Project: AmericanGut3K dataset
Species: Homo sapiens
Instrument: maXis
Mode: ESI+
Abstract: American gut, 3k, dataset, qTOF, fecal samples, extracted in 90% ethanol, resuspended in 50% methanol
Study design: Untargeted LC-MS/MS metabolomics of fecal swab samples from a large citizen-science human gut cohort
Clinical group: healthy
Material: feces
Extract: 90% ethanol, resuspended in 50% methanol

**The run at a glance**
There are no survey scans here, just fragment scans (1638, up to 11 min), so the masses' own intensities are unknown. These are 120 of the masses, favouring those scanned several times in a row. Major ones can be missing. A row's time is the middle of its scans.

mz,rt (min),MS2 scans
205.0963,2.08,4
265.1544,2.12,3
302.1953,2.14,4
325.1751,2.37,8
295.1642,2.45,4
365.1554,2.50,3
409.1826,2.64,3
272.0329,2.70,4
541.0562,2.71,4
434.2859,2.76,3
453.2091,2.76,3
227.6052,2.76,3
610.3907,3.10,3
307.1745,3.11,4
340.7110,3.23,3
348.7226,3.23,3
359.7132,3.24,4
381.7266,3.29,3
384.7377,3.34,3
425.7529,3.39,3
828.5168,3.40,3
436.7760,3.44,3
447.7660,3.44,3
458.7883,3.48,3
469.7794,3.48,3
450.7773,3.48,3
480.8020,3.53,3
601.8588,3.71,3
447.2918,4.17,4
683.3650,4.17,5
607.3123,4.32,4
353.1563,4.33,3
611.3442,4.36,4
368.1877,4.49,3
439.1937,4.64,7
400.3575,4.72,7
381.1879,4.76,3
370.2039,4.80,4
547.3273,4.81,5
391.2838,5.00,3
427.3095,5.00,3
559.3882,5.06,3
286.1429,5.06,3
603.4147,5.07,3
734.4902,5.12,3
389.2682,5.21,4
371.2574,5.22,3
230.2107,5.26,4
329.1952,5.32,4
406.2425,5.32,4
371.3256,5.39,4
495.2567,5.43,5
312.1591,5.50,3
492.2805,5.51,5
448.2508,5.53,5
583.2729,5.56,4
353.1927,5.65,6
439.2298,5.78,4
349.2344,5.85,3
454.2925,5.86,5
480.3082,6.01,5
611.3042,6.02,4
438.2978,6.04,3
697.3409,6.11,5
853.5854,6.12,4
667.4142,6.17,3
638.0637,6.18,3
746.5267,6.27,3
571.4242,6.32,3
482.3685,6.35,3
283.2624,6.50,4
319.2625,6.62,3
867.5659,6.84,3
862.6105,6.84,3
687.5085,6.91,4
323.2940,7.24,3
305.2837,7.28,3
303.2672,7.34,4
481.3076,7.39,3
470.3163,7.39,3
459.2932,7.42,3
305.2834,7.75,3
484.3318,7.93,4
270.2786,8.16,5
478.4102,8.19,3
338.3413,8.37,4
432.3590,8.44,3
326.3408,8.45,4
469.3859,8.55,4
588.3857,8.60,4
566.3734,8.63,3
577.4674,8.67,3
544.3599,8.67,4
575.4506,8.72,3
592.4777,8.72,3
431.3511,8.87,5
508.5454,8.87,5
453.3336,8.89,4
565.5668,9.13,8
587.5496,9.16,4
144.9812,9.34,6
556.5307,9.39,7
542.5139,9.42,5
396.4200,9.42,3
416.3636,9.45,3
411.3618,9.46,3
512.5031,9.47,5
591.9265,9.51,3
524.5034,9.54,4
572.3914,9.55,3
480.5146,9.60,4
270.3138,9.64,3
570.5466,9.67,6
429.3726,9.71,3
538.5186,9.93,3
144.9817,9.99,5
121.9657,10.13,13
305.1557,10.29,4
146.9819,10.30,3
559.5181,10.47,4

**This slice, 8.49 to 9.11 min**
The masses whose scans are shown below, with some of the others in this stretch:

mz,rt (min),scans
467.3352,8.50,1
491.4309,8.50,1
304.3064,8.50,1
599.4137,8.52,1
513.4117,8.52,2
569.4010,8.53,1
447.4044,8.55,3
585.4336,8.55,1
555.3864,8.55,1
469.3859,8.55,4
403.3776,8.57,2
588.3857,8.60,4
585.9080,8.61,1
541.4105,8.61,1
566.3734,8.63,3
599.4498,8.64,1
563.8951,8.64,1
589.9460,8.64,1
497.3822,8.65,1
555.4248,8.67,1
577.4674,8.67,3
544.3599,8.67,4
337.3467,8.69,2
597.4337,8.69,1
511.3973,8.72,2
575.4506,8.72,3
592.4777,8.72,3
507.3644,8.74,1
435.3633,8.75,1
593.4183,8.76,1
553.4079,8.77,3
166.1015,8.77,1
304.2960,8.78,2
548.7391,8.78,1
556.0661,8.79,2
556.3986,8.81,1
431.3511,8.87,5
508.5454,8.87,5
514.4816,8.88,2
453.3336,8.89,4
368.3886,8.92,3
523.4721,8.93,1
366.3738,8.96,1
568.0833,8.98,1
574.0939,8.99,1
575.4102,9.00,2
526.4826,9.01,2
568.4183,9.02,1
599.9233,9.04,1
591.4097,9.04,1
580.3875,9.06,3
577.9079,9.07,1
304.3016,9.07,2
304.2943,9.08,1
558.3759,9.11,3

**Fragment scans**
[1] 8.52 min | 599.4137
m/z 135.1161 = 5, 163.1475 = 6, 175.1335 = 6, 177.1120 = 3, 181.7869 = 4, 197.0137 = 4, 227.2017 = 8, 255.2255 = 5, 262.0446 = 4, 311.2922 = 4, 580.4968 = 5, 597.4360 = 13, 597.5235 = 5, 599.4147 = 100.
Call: Best ion formula, uncertain: C33H59O9+. This scan alone may not settle the call.

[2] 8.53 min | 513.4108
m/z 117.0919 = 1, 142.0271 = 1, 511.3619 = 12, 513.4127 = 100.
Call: Best ion formula, uncertain: C28H58NaO6+. This ion alone may not settle the call.

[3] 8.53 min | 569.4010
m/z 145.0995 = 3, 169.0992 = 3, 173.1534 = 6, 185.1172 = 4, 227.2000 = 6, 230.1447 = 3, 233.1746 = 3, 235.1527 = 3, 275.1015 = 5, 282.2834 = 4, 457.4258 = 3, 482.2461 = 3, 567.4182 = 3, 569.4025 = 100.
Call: Best ion formula, uncertain: C30H58NaO8+. This scan alone may not settle the call.

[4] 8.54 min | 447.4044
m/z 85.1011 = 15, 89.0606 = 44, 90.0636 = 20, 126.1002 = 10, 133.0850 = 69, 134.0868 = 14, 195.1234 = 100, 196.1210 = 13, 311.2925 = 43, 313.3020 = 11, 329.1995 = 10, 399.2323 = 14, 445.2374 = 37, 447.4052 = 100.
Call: Best ion formula, uncertain: C26H55O5+.

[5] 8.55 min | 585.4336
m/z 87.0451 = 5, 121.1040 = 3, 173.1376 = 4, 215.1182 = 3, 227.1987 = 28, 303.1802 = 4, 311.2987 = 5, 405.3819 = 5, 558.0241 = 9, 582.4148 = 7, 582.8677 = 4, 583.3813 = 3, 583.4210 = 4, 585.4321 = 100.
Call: Best ion formula, uncertain: C31H62NaO8+.

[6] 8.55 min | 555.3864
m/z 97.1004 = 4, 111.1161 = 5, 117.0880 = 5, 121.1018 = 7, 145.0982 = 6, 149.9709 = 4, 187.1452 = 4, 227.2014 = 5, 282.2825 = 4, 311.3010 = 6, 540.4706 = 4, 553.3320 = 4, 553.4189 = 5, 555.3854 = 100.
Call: Best ion formula, uncertain: C29H56NaO8+. This ion alone may not settle the call.

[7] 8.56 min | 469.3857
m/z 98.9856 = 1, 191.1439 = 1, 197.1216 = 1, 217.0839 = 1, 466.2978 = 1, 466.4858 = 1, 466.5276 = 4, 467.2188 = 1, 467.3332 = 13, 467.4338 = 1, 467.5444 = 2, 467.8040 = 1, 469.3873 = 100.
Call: Best ion formula, uncertain: C26H54NaO5+. This ion alone may not settle the call.

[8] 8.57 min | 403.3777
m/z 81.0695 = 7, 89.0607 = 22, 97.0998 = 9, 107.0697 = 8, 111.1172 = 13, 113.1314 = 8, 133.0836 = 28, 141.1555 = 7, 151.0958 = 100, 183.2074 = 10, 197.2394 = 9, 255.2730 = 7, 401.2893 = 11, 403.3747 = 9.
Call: C24H51O4+; most likely C24H50O4 as [M+H]+. No structure assigned. This scan alone may not settle the call. (p = 0.90).
Assigned peaks: 81.0695 C6H9+; 107.0697 C4H11O3+; 111.1172 C8H15+; 113.1314 C8H17+; 151.0958 C6H15O4+; 403.3747 precursor
Candidates for C24H50O4 [M+H]+, with the chance of each: 31% 2-[2-(2-octadecoxyethoxy)ethoxy]ethanol, CCCCCCCCCCCCCCCCCCOCCOCCOCCO; 69% something else

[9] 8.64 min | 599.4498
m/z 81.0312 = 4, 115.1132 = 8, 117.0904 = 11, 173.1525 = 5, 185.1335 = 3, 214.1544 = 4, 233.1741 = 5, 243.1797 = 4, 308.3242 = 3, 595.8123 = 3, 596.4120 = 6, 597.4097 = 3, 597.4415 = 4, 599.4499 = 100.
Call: Best ion formula, uncertain: C34H63O8+. This scan alone may not settle the call.

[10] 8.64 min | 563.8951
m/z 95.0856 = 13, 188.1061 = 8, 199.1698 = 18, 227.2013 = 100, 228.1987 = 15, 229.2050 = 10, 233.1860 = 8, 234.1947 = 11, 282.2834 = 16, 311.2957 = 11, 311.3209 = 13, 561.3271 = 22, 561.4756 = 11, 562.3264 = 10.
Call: Low-mass fragments fit 95.0856 C7H11+.

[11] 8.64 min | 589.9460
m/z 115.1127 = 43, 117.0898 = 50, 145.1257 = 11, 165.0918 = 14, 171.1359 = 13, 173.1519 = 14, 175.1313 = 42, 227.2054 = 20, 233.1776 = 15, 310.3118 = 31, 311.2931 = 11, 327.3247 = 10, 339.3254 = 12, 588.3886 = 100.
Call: Unassigned.

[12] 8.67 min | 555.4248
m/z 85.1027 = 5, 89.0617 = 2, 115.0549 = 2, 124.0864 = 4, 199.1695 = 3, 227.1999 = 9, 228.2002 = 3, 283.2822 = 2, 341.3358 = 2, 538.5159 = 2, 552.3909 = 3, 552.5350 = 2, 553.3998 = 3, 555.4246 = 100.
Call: Composition C30H60NaO7+; not identified further. This scan alone may not settle the call.

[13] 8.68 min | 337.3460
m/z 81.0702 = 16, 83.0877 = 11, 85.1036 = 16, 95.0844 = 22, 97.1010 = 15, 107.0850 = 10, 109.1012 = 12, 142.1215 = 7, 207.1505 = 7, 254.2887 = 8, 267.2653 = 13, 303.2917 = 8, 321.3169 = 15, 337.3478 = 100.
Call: Composition C23H45O+; not identified further. This scan alone may not settle the call.

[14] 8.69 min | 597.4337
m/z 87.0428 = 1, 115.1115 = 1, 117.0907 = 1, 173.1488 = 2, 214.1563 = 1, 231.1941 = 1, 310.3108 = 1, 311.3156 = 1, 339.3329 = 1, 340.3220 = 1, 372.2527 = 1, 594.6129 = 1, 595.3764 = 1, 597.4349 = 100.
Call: Best ion formula, uncertain: C32H62NaO8+. This ion alone may not settle the call.

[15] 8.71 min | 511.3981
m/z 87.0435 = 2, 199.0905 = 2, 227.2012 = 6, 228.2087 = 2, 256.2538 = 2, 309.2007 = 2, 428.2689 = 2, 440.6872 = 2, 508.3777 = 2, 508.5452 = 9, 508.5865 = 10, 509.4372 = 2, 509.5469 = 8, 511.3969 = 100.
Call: Best ion formula, uncertain: C28H56NaO6+. This scan alone may not settle the call.

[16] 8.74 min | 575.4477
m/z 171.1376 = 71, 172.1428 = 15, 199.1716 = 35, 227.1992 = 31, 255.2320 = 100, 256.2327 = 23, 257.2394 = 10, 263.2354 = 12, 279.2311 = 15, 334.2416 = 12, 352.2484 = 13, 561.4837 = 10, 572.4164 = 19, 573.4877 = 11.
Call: Best ion formula, uncertain: C32H63O8+. This scan alone may not settle the call. (p = 0.88).
Assigned peaks: 171.1376 C10H19O2+; 227.1992 C14H27O2+; 255.2320 C16H31O2+; 263.2354 C18H31O+; 279.2311 C18H31O2+
Candidates for C32H62O8 [M+H]+, with the chance of each: 10% CCCCCCCCCCCC(=O)OCCOCCOCCOCCOCCOC(=O)CCCCCCCCC; 90% something else

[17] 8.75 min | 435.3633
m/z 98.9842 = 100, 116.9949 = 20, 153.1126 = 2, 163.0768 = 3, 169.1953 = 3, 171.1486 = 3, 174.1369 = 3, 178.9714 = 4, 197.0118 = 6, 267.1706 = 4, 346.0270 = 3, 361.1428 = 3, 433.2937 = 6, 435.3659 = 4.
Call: [M+H]+ of C24H51O4P; best candidate, uncertain: Tris(2-ethylhexyl)phosphate, CCCCC(CC)COP(=O)(OCC(CC)CCCC)OCC(CC)CCCC. (p = 0.65).
Assigned peaks: 98.9842 H4O4P+
Candidates for C24H51O4P [M+H]+, with the chance of each: 65% Tris(2-ethylhexyl)phosphate, CCCCC(CC)COP(=O)(OCC(CC)CCCC)OCC(CC)CCCC; 5% dodecyl dihexyl phosphate, CCCCCCCCCCCCOP(=O)(OCCCCCC)OCCCCCC; 30% something else

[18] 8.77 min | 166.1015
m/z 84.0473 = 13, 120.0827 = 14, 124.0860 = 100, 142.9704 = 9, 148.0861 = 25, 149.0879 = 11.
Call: Not annotated.

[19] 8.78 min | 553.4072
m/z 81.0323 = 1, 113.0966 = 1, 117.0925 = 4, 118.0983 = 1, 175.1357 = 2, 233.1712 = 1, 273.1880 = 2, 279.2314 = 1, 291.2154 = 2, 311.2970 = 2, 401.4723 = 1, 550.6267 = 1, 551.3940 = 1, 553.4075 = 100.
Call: Composition C30H58NaO7+; not identified further. This ion alone may not settle the call.

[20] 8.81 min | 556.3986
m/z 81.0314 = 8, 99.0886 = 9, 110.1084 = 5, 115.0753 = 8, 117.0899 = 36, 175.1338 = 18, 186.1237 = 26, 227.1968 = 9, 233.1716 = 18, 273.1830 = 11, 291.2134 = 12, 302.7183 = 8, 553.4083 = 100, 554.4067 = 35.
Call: Best ion formula, uncertain: C34H54NO5+. This scan alone may not settle the call. Much of the strong signal is not assigned to this ion.

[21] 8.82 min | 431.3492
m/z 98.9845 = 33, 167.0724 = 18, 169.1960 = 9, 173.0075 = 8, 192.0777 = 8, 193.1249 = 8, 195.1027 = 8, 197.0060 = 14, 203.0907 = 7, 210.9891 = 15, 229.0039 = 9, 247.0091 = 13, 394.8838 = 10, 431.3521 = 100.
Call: Best ion formula, uncertain: C28H47O3+. This scan alone may not settle the call.

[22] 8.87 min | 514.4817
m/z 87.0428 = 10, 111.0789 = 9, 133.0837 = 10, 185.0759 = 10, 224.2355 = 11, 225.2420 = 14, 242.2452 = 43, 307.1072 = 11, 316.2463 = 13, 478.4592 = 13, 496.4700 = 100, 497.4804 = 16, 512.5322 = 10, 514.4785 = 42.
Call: Probably Cer 31:0;O3, C31H63NO4, as [M+H]+. (p = 0.75).
Assigned peaks: 87.0428 C4H7O2+; 224.2355 C15H30N+; 316.2463 C17H34NO4+; 478.4592 C31H60NO2+; 496.4700 C31H62NO3+; 514.4785 precursor

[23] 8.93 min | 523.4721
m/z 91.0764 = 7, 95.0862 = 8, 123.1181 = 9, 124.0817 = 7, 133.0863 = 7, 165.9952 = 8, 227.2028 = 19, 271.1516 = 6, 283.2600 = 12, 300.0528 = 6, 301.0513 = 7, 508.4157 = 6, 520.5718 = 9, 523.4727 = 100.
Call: Low-mass fragments fit 133.0863 C6H13O3+, 95.0862 C7H11+. Commonly read as 133.0863 (polyethylene glycol unit), though other structures fit.

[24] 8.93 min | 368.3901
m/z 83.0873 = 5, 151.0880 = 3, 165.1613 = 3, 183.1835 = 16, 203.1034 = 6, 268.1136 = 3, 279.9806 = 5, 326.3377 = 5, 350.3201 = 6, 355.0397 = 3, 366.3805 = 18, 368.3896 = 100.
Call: Best ion formula, uncertain: C24H50NO+. This scan alone may not settle the call.

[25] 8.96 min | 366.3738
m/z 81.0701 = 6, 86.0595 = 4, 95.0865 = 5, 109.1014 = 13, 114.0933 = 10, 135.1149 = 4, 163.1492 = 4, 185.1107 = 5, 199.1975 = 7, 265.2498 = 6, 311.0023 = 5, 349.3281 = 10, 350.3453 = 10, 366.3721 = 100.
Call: Composition C24H48NO+; not identified further. This scan alone may not settle the call.

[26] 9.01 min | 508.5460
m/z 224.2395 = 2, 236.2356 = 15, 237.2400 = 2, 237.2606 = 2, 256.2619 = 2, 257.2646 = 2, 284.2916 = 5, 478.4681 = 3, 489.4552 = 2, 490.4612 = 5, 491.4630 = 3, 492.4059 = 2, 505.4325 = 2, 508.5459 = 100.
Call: Best ion formula, uncertain: C34H70NO+.

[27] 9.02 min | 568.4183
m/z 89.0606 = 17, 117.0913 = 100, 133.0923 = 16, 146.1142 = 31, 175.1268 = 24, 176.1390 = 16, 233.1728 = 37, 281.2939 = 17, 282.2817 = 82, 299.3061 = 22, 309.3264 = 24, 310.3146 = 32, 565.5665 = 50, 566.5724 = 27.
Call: Best ion formula, uncertain: C32H58NO7+. This scan alone may not settle the call. Much of the strong signal is not assigned to this ion.

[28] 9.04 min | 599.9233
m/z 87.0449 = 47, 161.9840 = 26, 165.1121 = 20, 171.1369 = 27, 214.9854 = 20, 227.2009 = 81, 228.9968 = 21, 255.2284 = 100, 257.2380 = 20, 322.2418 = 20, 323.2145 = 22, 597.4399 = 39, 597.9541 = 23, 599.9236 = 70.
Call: Low-mass fragments fit 87.0449 C4H7O2+.

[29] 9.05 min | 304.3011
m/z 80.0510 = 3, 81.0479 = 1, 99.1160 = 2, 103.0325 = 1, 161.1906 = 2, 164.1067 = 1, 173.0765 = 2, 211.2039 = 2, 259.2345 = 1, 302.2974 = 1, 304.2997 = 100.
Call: Best ion formula, uncertain: C21H38N+. This scan alone may not settle the call.

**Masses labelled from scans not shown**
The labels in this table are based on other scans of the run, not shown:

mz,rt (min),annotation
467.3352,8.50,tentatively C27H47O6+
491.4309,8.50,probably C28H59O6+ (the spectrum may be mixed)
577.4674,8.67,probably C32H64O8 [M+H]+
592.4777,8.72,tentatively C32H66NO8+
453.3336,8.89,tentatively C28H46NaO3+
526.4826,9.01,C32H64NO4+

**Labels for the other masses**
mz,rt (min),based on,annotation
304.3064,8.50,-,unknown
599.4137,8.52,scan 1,tentatively C33H59O9+
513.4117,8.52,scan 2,tentatively C28H58NaO6+
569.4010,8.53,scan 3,tentatively C30H58NaO8+
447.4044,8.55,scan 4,tentatively C26H55O5+
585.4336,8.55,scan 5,tentatively C31H62NaO8+
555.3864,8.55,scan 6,tentatively C29H56NaO8+
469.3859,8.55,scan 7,tentatively C26H54NaO5+
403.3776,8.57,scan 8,probably C24H50O4 [M+H]+
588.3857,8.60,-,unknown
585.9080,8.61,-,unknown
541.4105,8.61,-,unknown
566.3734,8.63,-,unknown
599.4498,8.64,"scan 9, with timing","tentatively C34H63O8+, though it may just be [M+Na]+ of the molecule that gives 577.4674 (C32H64O8)"
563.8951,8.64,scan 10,unknown
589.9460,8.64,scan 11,unknown
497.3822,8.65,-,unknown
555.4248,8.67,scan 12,probably C30H60NaO7+
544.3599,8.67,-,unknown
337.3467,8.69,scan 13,probably C23H45O+
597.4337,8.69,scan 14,tentatively C32H62NaO8+
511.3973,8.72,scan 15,tentatively C28H56NaO6+
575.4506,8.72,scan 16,tentatively C32H63O8+
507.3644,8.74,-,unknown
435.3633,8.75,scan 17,"tentatively Tris(2-ethylhexyl)phosphate, C24H51O4P [M+H]+, usually a lab contaminant"
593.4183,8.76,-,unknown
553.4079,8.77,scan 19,probably C30H58NaO7+
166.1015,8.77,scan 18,unknown
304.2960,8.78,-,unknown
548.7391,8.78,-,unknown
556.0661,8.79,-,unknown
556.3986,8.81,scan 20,tentatively C34H54NO5+ (the spectrum may be mixed)
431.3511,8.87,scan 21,tentatively C28H47O3+
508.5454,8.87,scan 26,tentatively C34H70NO+
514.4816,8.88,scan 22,"likely Cer 31:0;O3, C31H63NO4 [M+H]+"
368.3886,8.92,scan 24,tentatively C24H50NO+
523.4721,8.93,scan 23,unknown
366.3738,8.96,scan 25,probably C24H48NO+
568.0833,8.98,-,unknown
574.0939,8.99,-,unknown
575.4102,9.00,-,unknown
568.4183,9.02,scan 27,tentatively C32H58NO7+ (the spectrum may be mixed)
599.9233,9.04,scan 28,unknown
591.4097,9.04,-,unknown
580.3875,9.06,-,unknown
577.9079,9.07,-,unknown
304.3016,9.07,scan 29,tentatively C21H38N+
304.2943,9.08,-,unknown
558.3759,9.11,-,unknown